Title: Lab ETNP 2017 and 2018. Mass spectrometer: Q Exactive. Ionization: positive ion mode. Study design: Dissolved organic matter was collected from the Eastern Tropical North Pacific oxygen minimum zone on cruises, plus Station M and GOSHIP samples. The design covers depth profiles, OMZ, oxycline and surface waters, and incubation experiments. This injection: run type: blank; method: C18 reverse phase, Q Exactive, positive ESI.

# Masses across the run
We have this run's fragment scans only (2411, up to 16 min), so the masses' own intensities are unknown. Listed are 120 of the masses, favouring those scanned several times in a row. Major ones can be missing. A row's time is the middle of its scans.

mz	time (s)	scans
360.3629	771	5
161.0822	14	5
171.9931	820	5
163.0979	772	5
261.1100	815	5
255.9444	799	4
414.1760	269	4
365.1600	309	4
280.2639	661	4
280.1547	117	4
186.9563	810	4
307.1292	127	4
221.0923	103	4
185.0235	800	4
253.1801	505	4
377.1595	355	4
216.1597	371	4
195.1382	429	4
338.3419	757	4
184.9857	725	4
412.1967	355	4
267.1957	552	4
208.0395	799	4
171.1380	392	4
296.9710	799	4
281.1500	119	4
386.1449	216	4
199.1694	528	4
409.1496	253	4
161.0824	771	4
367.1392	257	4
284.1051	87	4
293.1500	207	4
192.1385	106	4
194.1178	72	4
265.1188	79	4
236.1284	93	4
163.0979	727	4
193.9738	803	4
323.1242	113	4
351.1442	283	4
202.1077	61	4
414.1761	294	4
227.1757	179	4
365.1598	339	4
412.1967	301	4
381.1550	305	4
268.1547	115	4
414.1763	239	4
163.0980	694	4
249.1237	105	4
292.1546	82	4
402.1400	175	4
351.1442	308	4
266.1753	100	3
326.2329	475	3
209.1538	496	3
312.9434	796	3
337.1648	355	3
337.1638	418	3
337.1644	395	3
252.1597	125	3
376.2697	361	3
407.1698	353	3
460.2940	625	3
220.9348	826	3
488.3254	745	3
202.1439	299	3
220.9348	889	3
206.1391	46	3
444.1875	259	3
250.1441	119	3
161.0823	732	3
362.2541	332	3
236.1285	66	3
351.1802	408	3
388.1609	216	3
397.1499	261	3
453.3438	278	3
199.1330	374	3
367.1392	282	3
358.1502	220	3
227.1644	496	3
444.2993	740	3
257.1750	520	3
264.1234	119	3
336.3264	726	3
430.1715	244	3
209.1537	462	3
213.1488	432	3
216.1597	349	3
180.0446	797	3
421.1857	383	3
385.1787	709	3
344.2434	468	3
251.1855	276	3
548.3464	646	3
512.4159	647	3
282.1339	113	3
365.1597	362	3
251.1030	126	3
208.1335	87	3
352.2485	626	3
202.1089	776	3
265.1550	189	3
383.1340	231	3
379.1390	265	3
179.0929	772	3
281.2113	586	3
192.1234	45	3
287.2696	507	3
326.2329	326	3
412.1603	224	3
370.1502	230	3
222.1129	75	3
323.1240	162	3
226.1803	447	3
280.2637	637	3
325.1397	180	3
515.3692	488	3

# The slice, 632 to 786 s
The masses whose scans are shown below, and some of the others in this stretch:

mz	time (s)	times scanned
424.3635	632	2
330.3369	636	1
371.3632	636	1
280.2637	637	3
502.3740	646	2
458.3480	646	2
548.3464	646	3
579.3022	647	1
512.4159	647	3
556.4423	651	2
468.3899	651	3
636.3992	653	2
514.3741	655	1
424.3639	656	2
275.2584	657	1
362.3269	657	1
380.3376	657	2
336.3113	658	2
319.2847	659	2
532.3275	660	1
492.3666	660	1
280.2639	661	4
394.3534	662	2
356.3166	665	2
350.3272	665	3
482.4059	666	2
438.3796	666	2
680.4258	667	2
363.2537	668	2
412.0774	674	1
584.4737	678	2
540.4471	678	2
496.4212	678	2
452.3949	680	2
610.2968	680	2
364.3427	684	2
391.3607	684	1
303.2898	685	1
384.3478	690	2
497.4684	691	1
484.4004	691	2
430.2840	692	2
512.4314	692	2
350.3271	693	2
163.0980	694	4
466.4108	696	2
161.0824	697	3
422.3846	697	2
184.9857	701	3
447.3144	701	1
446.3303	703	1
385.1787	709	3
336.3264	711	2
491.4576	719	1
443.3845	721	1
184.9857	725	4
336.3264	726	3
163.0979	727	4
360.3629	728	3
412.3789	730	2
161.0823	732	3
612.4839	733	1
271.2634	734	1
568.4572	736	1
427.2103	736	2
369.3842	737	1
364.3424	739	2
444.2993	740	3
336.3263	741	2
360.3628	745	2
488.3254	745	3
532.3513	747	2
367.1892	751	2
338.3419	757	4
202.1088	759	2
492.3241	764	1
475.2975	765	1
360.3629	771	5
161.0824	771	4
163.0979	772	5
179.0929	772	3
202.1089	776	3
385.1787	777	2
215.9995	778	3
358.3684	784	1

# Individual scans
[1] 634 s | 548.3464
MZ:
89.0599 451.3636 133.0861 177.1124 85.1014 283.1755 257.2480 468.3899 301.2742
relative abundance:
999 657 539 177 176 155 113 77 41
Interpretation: Tentatively CCCCCCCCCCCCOCCOCCOCCOCCOCCOCCOS(=O)(=O)O or a related isomer (C24H50O10S, [M+NH4]+). Likely class: Organic sulfuric acids and derivatives.
Peak assignments: m/z 451.3636 C24H51O7+ | m/z 301.2742 C18H37O3+ | m/z 283.1755 C12H27O7+ | m/z 257.2480 C16H33O2+ | m/z 177.1124 C8H17O4+ | m/z 133.0861 C6H13O3+ | m/z 89.0599 C4H9O2+ | m/z 85.1014 C6H13+

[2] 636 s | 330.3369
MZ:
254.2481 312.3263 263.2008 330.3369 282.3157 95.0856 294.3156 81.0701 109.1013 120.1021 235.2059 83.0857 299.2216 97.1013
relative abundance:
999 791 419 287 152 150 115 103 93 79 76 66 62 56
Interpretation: Tentative composition C20H44NO2+.

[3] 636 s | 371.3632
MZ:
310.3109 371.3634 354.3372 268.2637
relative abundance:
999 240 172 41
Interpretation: Likely formula C22H46N2O2 ([M+H]+, ion C22H47N2O2+).
Peak assignments: m/z 371.3634 precursor | m/z 354.3372 C22H44NO2+ | m/z 310.3109 C20H40NO+ | m/z 268.2637 C17H34NO+
Possible structures for C22H46N2O2 [M+H]+ (probability): N-[2-(2-hydroxyethylamino)ethyl]octadecanamide, CCCCCCCCCCCCCCCCCC(=O)NCCNCCO, p=0.43 | N-(2-aminoethyl)-N-(2-hydroxyethyl)octadecanamide, CCCCCCCCCCCCCCCCCC(=O)N(CCN)CCO, p=0.16 | other, p=0.41

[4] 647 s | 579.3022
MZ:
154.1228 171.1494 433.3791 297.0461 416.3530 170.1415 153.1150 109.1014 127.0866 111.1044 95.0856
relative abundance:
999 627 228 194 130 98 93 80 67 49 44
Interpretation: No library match. No confident formula. Fragments with one fitting formula: 171.1494 C9H19N2O+, 154.1228 C9H16NO+, 127.0866 C6H11N2O+, 109.1014 C8H13+.

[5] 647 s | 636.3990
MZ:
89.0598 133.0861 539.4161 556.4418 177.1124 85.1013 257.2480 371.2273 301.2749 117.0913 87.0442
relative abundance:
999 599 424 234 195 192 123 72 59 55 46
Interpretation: Likely CCCCCCCCCCCCOCCOCCOCCOCCOCCOCCOCCOCCOS(=O)(=O)O or a close isomer (C28H58O12S, [M+NH4]+). Likely class: Organic sulfuric acids and derivatives.
Peak assignments: m/z 539.4161 C28H59O9+ | m/z 371.2273 C16H35O9+ | m/z 301.2749 C18H37O3+ | m/z 257.2480 C16H33O2+ | m/z 177.1124 C8H17O4+ | m/z 133.0861 C6H13O3+ | m/z 117.0913 C6H13O2+ | m/z 89.0598 C4H9O2+ | m/z 87.0442 C4H7O2+ | m/z 85.1013 C6H13+

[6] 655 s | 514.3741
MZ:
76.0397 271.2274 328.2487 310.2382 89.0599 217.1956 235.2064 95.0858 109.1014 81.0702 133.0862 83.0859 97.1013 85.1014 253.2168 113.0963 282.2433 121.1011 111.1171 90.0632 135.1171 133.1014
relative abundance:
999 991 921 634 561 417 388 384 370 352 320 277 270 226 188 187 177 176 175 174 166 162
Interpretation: Likely formula C28H51NO7 ([M+H]+, ion C28H52NO7+). Likely class: Carboxylic acids and derivatives.
Peak assignments: m/z 328.2487 C18H34NO4+ | m/z 310.2382 C18H32NO3+ | m/z 282.2433 C17H32NO2+ | m/z 271.2274 C16H31O3+ | m/z 253.2168 C16H29O2+ | m/z 235.2064 C16H27O+ | m/z 217.1956 C16H25+ | m/z 135.1171 C10H15+ | m/z 133.1014 C10H13+ | m/z 121.1011 C9H13+ | m/z 113.0963 C7H13O+ | m/z 111.1171 C8H15+ | m/z 109.1014 C8H13+ | m/z 97.1013 C7H13+ | m/z 95.0858 C7H11+ | m/z 85.1014 C6H13+ | m/z 83.0859 C6H11+ | m/z 81.0702 C6H9+ | m/z 76.0397 C2H6NO2+

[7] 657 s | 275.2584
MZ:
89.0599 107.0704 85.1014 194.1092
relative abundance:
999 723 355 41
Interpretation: Likely formula C16H34O3 ([M+H]+, ion C16H35O3+). Likely class: Organooxygen compounds.
Peak assignments: m/z 107.0704 C4H11O3+ | m/z 85.1014 C6H13+
Possible structures for C16H34O3 [M+H]+ (probability): 2-(2-dodecoxyethoxy)ethanol, CCCCCCCCCCCCOCCOCCO, p=0.55 | other, p=0.45

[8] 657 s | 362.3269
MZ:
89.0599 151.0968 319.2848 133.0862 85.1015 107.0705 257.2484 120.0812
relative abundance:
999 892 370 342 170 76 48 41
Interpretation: Ion formula C20H44NO4+; adduct and structure open. Likely class: Organooxygen compounds.
Peak assignments: m/z 319.2848 C18H39O4+ | m/z 257.2484 C16H33O2+ | m/z 151.0968 C6H15O4+ | m/z 120.0812 C8H10N+ | m/z 107.0705 C4H11O3+ | m/z 85.1015 C6H13+

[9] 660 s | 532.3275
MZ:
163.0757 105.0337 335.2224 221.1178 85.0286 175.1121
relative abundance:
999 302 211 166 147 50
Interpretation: Ion formula C30H46NO7+; adduct and structure open.
Peak assignments: m/z 335.2224 C20H31O4+ | m/z 221.1178 C13H17O3+ | m/z 175.1121 C12H15O+ | m/z 163.0757 C10H11O2+ | m/z 105.0337 C7H5O+ | m/z 85.0286 C4H5O2+

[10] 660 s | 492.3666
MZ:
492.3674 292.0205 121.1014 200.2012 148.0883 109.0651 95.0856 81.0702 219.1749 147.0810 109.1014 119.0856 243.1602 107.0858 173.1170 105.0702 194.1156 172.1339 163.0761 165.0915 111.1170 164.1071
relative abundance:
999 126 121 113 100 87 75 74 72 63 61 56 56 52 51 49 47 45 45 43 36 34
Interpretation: Ion formula C27H51NNaO5+; adduct and structure open. Another ion of the same compound would help confirm this.
Peak assignments: m/z 492.3674 precursor | m/z 243.1602 C13H23O4+ | m/z 219.1749 C15H23O+ | m/z 200.2012 C12H26NO+ | m/z 194.1156 C9H17NNaO2+ | m/z 173.1170 C9H17O3+ | m/z 172.1339 C9H18NO2+ | m/z 165.0915 C10H13O2+ | m/z 164.1071 C10H14NO+ | m/z 163.0761 C10H11O2+ | m/z 148.0883 C10H12O+• | m/z 147.0810 C10H11O+ | m/z 121.1014 C9H13+ | m/z 119.0856 C9H11+ | m/z 111.1170 C8H15+ | m/z 109.1014 C8H13+ | m/z 109.0651 C7H9O+ | m/z 107.0858 C8H11+ | m/z 105.0702 C8H9+ | m/z 95.0856 C7H11+ | m/z 81.0702 C6H9+

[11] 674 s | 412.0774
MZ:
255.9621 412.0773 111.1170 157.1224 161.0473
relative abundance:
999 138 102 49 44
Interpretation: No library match. Ranked ion formulas (unconfirmed): C10H24NO12P2+, score 0.74; C22H19ClNO3S+, score 0.08. If C10H24NO12P2+: fragments: 255.9621 CH8NO10P2+, 157.1224 C9H17O2+, 111.1170 C8H15+.

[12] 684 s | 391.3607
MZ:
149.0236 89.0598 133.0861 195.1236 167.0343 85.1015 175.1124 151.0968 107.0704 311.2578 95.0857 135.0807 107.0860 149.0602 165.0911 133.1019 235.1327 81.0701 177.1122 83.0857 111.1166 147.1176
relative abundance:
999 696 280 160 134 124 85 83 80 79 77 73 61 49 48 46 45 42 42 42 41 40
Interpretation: Tentative composition C22H48NO4+. The selected precursor is its M+1 isotope peak.

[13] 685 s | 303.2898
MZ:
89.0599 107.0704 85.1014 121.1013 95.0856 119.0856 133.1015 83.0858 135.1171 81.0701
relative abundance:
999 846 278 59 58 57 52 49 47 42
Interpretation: Likely formula C18H38O3 ([M+H]+, ion C18H39O3+).
Peak assignments: m/z 135.1171 C10H15+ | m/z 121.1013 C9H13+ | m/z 107.0704 C4H11O3+ | m/z 95.0856 C7H11+ | m/z 85.1014 C6H13+ | m/z 83.0858 C6H11+ | m/z 81.0701 C6H9+
Possible structures for C18H38O3 [M+H]+ (probability): 2-(2-tetradecoxyethoxy)ethanol, CCCCCCCCCCCCCCOCCOCCO, p=0.31 | other, p=0.69

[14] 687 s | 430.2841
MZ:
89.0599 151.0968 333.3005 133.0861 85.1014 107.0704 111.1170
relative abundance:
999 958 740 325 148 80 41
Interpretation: Likely 2-[2-(2-tridecoxyethoxy)ethoxy]ethyl hydrogen sulfate, CCCCCCCCCCCCCOCCOCCOCCOS(=O)(=O)O or a close isomer (C19H40O7S, [M+NH4]+). Likely class: Organic sulfuric acids and derivatives.
Peak assignments: m/z 333.3005 C19H41O4+ | m/z 151.0968 C6H15O4+ | m/z 133.0861 C6H13O3+ | m/z 111.1170 C8H15+ | m/z 107.0704 C4H11O3+ | m/z 89.0599 C4H9O2+ | m/z 85.1014 C6H13+

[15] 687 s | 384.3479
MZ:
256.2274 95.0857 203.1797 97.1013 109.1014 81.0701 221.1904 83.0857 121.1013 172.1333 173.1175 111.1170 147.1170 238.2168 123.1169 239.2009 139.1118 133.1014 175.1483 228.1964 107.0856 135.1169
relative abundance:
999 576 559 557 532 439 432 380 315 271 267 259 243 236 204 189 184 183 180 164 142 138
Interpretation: Ion formula C23H46NO3+; adduct and structure open. A better scan would help confirm this.
Peak assignments: m/z 256.2274 C15H30NO2+ | m/z 239.2009 C15H27O2+ | m/z 238.2168 C15H28NO+ | m/z 228.1964 C13H26NO2+ | m/z 203.1797 C15H23+ | m/z 175.1483 C13H19+ | m/z 173.1175 C9H17O3+ | m/z 172.1333 C9H18NO2+ | m/z 147.1170 C11H15+ | m/z 139.1118 C9H15O+ | m/z 135.1169 C10H15+ | m/z 133.1014 C10H13+ | m/z 123.1169 C9H15+ | m/z 121.1013 C9H13+ | m/z 111.1170 C8H15+ | m/z 109.1014 C8H13+ | m/z 107.0856 C8H11+ | m/z 97.1013 C7H13+ | m/z 95.0857 C7H11+ | m/z 83.0857 C6H11+ | m/z 81.0701 C6H9+

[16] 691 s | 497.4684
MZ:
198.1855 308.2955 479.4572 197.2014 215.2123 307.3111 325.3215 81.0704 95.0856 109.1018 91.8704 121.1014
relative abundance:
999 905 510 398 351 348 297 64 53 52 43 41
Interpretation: Likely formula C30H60N2O3 ([M+H]+, ion C30H61N2O3+). Likely class: Fatty Acyls.
Peak assignments: m/z 479.4572 C30H59N2O2+ | m/z 325.3215 C20H41N2O+ | m/z 308.2955 C20H38NO+ | m/z 307.3111 C20H39N2+ | m/z 215.2123 C12H27N2O+ | m/z 198.1855 C12H24NO+ | m/z 197.2014 C12H25N2+ | m/z 121.1014 C9H13+ | m/z 109.1018 C8H13+ | m/z 95.0856 C7H11+ | m/z 81.0704 C6H9+
Possible structures for C30H60N2O3 [M+H]+ (probability): N-[2-(decanoylamino)ethyl]-12-hydroxyoctadecanamide, CCCCCCCCCC(=O)NCCNC(=O)CCCCCCCCCCC(O)CCCCCC, p=0.48 | other, p=0.52

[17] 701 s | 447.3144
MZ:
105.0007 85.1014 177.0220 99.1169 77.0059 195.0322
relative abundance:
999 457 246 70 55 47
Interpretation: Likely formula C24H46O5S ([M+H]+, ion C24H47O5S+).
Peak assignments: m/z 195.0322 C6H11O5S+ | m/z 177.0220 C6H9O4S+ | m/z 105.0007 C3H5O2S+ | m/z 99.1169 C7H15+ | m/z 85.1014 C6H13+ | m/z 77.0059 C2H5OS+

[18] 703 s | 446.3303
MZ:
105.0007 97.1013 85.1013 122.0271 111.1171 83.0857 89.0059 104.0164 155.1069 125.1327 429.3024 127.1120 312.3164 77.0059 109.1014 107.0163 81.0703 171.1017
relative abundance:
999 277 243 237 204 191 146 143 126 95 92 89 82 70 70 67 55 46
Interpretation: Ion formula C24H48NO4S+; adduct and structure open. Likely class: Carboxylic acids and derivatives.
Peak assignments: m/z 171.1017 C9H15O3+ | m/z 155.1069 C9H15O2+ | m/z 127.1120 C8H15O+ | m/z 125.1327 C9H17+ | m/z 122.0271 C3H8NO2S+ | m/z 111.1171 C8H15+ | m/z 109.1014 C8H13+ | m/z 107.0163 C3H7O2S+ | m/z 105.0007 C3H5O2S+ | m/z 104.0164 C3H6NOS+ | m/z 97.1013 C7H13+ | m/z 89.0059 C3H5OS+ | m/z 85.1013 C6H13+ | m/z 83.0857 C6H11+ | m/z 81.0703 C6H9+ | m/z 77.0059 C2H5OS+

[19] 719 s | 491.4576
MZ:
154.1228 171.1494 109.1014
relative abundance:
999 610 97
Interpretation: Ion formula C31H59N2O2+; adduct and structure open.
Peak assignments: m/z 171.1494 C9H19N2O+ | m/z 154.1228 C9H16NO+ | m/z 109.1014 C8H13+

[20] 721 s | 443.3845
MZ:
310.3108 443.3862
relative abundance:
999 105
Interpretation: Likely formula C25H50N2O4 ([M+H]+, ion C25H51N2O4+).
Peak assignments: m/z 443.3862 precursor | m/z 310.3108 C20H40NO+

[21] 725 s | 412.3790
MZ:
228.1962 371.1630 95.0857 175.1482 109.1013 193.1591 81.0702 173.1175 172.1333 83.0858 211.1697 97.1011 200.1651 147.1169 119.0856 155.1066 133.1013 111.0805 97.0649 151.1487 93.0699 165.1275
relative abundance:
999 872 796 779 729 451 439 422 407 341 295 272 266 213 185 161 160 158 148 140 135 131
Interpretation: Likely formula C25H49NO3 ([M+H]+, ion C25H50NO3+). A better scan would help confirm this.
Peak assignments: m/z 228.1962 C13H26NO2+ | m/z 211.1697 C13H23O2+ | m/z 200.1651 C11H22NO2+ | m/z 193.1591 C13H21O+ | m/z 175.1482 C13H19+ | m/z 173.1175 C9H17O3+ | m/z 172.1333 C9H18NO2+ | m/z 165.1275 C11H17O+ | m/z 155.1066 C9H15O2+ | m/z 151.1487 C11H19+ | m/z 147.1169 C11H15+ | m/z 133.1013 C10H13+ | m/z 119.0856 C9H11+ | m/z 111.0805 C7H11O+ | m/z 109.1013 C8H13+ | m/z 97.1011 C7H13+ | m/z 97.0649 C6H9O+ | m/z 95.0857 C7H11+ | m/z 93.0699 C7H9+ | m/z 83.0858 C6H11+ | m/z 81.0702 C6H9+

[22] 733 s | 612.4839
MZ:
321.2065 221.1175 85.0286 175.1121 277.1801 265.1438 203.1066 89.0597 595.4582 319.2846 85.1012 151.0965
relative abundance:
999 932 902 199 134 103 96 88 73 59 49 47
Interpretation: Likely formula C35H62O7 ([M+NH4]+, ion C35H66NO7+).
Peak assignments: m/z 595.4582 C35H63O7+ | m/z 321.2065 C19H29O4+ | m/z 319.2846 C18H39O4+ | m/z 277.1801 C17H25O3+ | m/z 265.1438 C15H21O4+ | m/z 221.1175 C13H17O3+ | m/z 203.1066 C13H15O2+ | m/z 175.1121 C12H15O+ | m/z 151.0965 C6H15O4+ | m/z 85.1012 C6H13+ | m/z 85.0286 C4H5O2+

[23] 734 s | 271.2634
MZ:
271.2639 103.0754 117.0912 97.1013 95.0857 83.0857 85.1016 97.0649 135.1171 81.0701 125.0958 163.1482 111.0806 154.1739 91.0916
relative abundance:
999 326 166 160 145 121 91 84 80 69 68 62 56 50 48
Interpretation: Likely formula C17H34O2 ([M+H]+, ion C17H35O2+).
Peak assignments: m/z 271.2639 precursor | m/z 135.1171 C10H15+ | m/z 125.0958 C8H13O+ | m/z 117.0912 C6H13O2+ | m/z 111.0806 C7H11O+ | m/z 103.0754 C5H11O2+ | m/z 97.1013 C7H13+ | m/z 97.0649 C6H9O+ | m/z 95.0857 C7H11+ | m/z 85.1016 C6H13+ | m/z 83.0857 C6H11+ | m/z 81.0701 C6H9+

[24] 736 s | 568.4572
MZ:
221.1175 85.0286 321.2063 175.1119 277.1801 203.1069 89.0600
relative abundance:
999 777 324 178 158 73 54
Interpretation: Likely formula C33H58O6 ([M+NH4]+, ion C33H62NO6+).
Peak assignments: m/z 277.1801 C17H25O3+ | m/z 221.1175 C13H17O3+ | m/z 203.1069 C13H15O2+ | m/z 175.1119 C12H15O+ | m/z 85.0286 C4H5O2+

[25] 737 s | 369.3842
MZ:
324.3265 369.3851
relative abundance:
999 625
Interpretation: Tentatively Stearamidopropyl dimethylamine, CCCCCCCCCCCCCCCCCC(=O)NCCCN(C)C or a related isomer (C23H48N2O, [M+H]+). Likely class: Fatty Acyls.
Peak assignments: m/z 369.3851 precursor | m/z 324.3265 C21H42NO+

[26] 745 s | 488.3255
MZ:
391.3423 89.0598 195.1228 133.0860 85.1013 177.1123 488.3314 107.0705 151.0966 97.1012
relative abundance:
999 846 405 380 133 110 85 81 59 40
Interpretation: Likely formula C22H46O8S ([M+NH4]+, ion C22H50NO8S+). Likely class: Organic sulfuric acids and derivatives.
Peak assignments: m/z 488.3314 precursor | m/z 391.3423 C22H47O5+ | m/z 195.1228 C8H19O5+ | m/z 177.1123 C8H17O4+ | m/z 151.0966 C6H15O4+ | m/z 133.0860 C6H13O3+ | m/z 107.0705 C4H11O3+ | m/z 97.1012 C7H13+ | m/z 89.0598 C4H9O2+ | m/z 85.1013 C6H13+
Possible structures for C22H46O8S [M+NH4]+ (probability): CCCCCCCCCCCCCCOCCOCCOCCOCCOS(=O)(=O)O, p=0.58 | other, p=0.42

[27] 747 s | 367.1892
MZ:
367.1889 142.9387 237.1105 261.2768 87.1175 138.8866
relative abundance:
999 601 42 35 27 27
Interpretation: Tentative composition C17H36O2PS2+.
Peak assignments: m/z 367.1889 precursor | m/z 142.9387 CH4O2PS2+

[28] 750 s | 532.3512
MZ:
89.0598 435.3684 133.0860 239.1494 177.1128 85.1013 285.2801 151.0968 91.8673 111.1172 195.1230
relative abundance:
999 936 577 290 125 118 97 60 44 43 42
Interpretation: Likely formula C24H50O9S ([M+NH4]+, ion C24H54NO9S+). Likely class: Organic sulfuric acids and derivatives.
Peak assignments: m/z 435.3684 C24H51O6+ | m/z 285.2801 C18H37O2+ | m/z 239.1494 C10H23O6+ | m/z 195.1230 C8H19O5+ | m/z 177.1128 C8H17O4+ | m/z 151.0968 C6H15O4+ | m/z 133.0860 C6H13O3+ | m/z 111.1172 C8H15+ | m/z 89.0598 C4H9O2+ | m/z 85.1013 C6H13+

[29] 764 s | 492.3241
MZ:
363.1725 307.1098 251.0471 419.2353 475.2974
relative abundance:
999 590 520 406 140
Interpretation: Tentatively bis(2,4-ditert-butylphenyl) hydrogen phosphate, CC(C)(C)c1ccc(OP(=O)(O)Oc2ccc(C(C)(C)C)cc2C(C)(C)C)c(C(C)(C)C)c1 or a related isomer (C28H43O4P, [M+NH4]+). Likely class: Organic phosphoric acids and derivatives.
Peak assignments: m/z 475.2974 C28H44O4P+ | m/z 419.2353 C24H36O4P+ | m/z 363.1725 C20H28O4P+ | m/z 307.1098 C16H20O4P+ | m/z 251.0471 C12H12O4P+
Possible structures for C28H43O4P [M+NH4]+ (probability): bis(2,4-ditert-butylphenyl) hydrogen phosphate, CC(C)(C)c1ccc(OP(=O)(O)Oc2ccc(C(C)(C)C)cc2C(C)(C)C)c(C(C)(C)C)c1, p=0.38 | bis(2,6-ditert-butylphenyl) hydrogen phosphate, CC(C)(C)c1cccc(C(C)(C)C)c1OP(=O)(O)Oc1c(C(C)(C)C)cccc1C(C)(C)C, p=0.04 | bis(3,5-ditert-butylphenyl) hydrogen phosphate, CC(C)(C)c1cc(OP(=O)(O)Oc2cc(C(C)(C)C)cc(C(C)(C)C)c2)cc(C(C)(C)C)c1, p=0.03 | other, p=0.55

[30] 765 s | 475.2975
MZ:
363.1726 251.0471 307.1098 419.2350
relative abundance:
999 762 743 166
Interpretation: Appears at about the same time as scan 29, and the two masses fit one molecule, C28H43O4P, as [M+NH4]+ there and [M+H]+ here. That would make the ion C28H44O4P+.
Peak assignments: m/z 419.2350 C24H36O4P+ | m/z 363.1726 C20H28O4P+ | m/z 307.1098 C16H20O4P+ | m/z 251.0471 C12H12O4P+
Possible structures for C28H43O4P [M+H]+ (probability): bis(2,4-ditert-butylphenyl) hydrogen phosphate, CC(C)(C)c1ccc(OP(=O)(O)Oc2ccc(C(C)(C)C)cc2C(C)(C)C)c(C(C)(C)C)c1, p=0.41 | other, p=0.59

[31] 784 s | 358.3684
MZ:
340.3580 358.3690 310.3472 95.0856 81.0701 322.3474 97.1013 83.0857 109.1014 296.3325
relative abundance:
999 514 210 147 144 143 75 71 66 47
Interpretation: Likely formula C22H47NO2 ([M+H]+, ion C22H48NO2+).
Peak assignments: m/z 358.3690 precursor | m/z 340.3580 C22H46NO+ | m/z 322.3474 C22H44N+ | m/z 310.3472 C21H44N+ | m/z 296.3325 C20H42N+ | m/z 109.1014 C8H13+ | m/z 97.1013 C7H13+ | m/z 95.0856 C7H11+ | m/z 83.0857 C6H11+ | m/z 81.0701 C6H9+

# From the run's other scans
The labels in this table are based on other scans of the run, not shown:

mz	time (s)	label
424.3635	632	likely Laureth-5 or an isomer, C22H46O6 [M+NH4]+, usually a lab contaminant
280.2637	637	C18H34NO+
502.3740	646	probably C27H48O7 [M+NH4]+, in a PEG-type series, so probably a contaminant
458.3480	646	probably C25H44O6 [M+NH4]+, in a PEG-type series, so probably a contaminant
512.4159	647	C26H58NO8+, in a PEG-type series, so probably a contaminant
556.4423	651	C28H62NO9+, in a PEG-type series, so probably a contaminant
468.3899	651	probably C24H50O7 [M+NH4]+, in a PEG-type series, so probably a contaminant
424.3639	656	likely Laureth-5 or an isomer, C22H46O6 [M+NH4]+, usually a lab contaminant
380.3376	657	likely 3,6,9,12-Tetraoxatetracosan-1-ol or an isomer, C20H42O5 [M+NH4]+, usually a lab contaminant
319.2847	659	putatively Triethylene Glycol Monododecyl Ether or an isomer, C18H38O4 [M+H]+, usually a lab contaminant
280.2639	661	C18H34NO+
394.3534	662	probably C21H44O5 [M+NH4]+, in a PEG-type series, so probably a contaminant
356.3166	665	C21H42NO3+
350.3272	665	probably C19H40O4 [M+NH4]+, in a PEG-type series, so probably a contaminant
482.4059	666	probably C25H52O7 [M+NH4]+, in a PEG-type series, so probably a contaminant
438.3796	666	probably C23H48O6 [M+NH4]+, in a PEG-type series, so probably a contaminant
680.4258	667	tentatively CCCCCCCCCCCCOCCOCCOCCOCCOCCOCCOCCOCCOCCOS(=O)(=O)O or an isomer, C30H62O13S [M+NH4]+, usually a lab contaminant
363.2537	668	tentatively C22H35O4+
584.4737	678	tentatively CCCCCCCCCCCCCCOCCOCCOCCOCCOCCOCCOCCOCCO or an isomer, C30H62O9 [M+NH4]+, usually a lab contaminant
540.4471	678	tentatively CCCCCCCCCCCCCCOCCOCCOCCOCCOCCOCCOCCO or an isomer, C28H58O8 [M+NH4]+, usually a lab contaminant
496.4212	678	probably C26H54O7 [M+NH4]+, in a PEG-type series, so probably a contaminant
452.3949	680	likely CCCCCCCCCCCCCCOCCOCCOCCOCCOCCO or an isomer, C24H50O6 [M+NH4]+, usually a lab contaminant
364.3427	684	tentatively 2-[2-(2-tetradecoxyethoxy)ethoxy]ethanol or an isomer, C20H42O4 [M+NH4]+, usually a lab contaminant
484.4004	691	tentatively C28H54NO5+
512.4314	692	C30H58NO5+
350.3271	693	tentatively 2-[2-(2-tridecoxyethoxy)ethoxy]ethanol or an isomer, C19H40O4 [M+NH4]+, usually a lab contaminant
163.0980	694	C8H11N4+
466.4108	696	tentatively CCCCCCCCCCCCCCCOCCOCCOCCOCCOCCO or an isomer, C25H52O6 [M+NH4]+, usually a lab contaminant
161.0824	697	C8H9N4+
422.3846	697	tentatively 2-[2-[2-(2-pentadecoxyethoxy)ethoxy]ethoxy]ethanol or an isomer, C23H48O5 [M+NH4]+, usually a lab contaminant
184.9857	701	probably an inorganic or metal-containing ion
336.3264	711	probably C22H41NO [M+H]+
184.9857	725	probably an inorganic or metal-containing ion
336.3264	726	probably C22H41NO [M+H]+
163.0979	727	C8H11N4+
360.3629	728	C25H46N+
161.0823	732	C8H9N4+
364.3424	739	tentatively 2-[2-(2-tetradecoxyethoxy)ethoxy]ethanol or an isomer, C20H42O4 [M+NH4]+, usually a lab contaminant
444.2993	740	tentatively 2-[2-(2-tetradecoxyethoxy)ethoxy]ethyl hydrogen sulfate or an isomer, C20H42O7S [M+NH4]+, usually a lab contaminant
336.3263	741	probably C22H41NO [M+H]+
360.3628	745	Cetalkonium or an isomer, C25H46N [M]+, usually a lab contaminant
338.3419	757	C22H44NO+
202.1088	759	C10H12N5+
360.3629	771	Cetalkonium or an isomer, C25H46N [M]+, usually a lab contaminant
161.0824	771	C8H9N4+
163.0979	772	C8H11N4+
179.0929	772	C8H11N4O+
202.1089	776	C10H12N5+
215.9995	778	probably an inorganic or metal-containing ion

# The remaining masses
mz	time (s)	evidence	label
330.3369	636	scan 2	tentatively C20H44NO2+
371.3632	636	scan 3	probably C22H46N2O2 [M+H]+
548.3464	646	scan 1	tentatively CCCCCCCCCCCCOCCOCCOCCOCCOCCOCCOS(=O)(=O)O or an isomer, C24H50O10S [M+NH4]+, usually a lab contaminant
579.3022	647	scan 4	no label
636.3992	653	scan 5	likely CCCCCCCCCCCCOCCOCCOCCOCCOCCOCCOCCOCCOS(=O)(=O)O or an isomer, C28H58O12S [M+NH4]+, usually a lab contaminant
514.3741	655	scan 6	probably C28H51NO7 [M+H]+
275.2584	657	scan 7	probably C16H34O3 [M+H]+
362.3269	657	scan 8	C20H44NO4+
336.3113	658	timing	probably [M+NH4]+ of the molecule that gives 319.2847 (putatively Triethylene Glycol Monododecyl Ether or an isomer), usually a lab contaminant
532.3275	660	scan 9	C30H46NO7+
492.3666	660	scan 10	probably C27H51NNaO5+
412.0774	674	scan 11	no label
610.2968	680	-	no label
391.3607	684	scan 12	perhaps an isotope peak of C22H48NO4+
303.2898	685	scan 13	probably C18H38O3 [M+H]+
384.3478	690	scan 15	probably C23H46NO3+
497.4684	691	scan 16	probably C30H60N2O3 [M+H]+
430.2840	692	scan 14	likely 2-[2-(2-tridecoxyethoxy)ethoxy]ethyl hydrogen sulfate or an isomer, C19H40O7S [M+NH4]+, usually a lab contaminant
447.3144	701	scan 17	probably C24H46O5S [M+H]+
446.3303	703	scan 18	C24H48NO4S+
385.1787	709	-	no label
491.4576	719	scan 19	C31H59N2O2+
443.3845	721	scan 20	probably C25H50N2O4 [M+H]+
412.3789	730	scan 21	probably C25H49NO3 [M+H]+
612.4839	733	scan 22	probably C35H62O7 [M+NH4]+
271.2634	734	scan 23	probably C17H34O2 [M+H]+
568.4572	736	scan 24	probably C33H58O6 [M+NH4]+
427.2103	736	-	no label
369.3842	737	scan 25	tentatively Stearamidopropyl dimethylamine or an isomer, C23H48N2O [M+H]+, usually a lab contaminant
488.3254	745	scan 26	probably C22H46O8S [M+NH4]+
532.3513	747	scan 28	probably C24H50O9S [M+NH4]+
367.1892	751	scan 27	tentatively C17H36O2PS2+
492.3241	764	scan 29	tentatively bis(2,4-ditert-butylphenyl) hydrogen phosphate or an isomer, C28H43O4P [M+NH4]+, usually a lab contaminant
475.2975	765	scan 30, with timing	probably [M+H]+ of the molecule that gives 492.3241 (C28H43O4P), usually a lab contaminant
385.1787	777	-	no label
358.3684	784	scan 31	probably C22H47NO2 [M+H]+

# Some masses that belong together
- At 659 s, 2 masses probably come from one molecule, putatively Triethylene Glycol Monododecyl Ether or an isomer (C18H38O4), usually a lab contaminant: 319.2847 [M+H]+ and 336.3113 [M+NH4]+.
- At 764 s, 2 masses probably come from one molecule, tentatively bis(2,4-ditert-butylphenyl) hydrogen phosphate or an isomer (C28H43O4P), usually a lab contaminant: 492.3241 [M+NH4]+ and 475.2975 [M+H]+.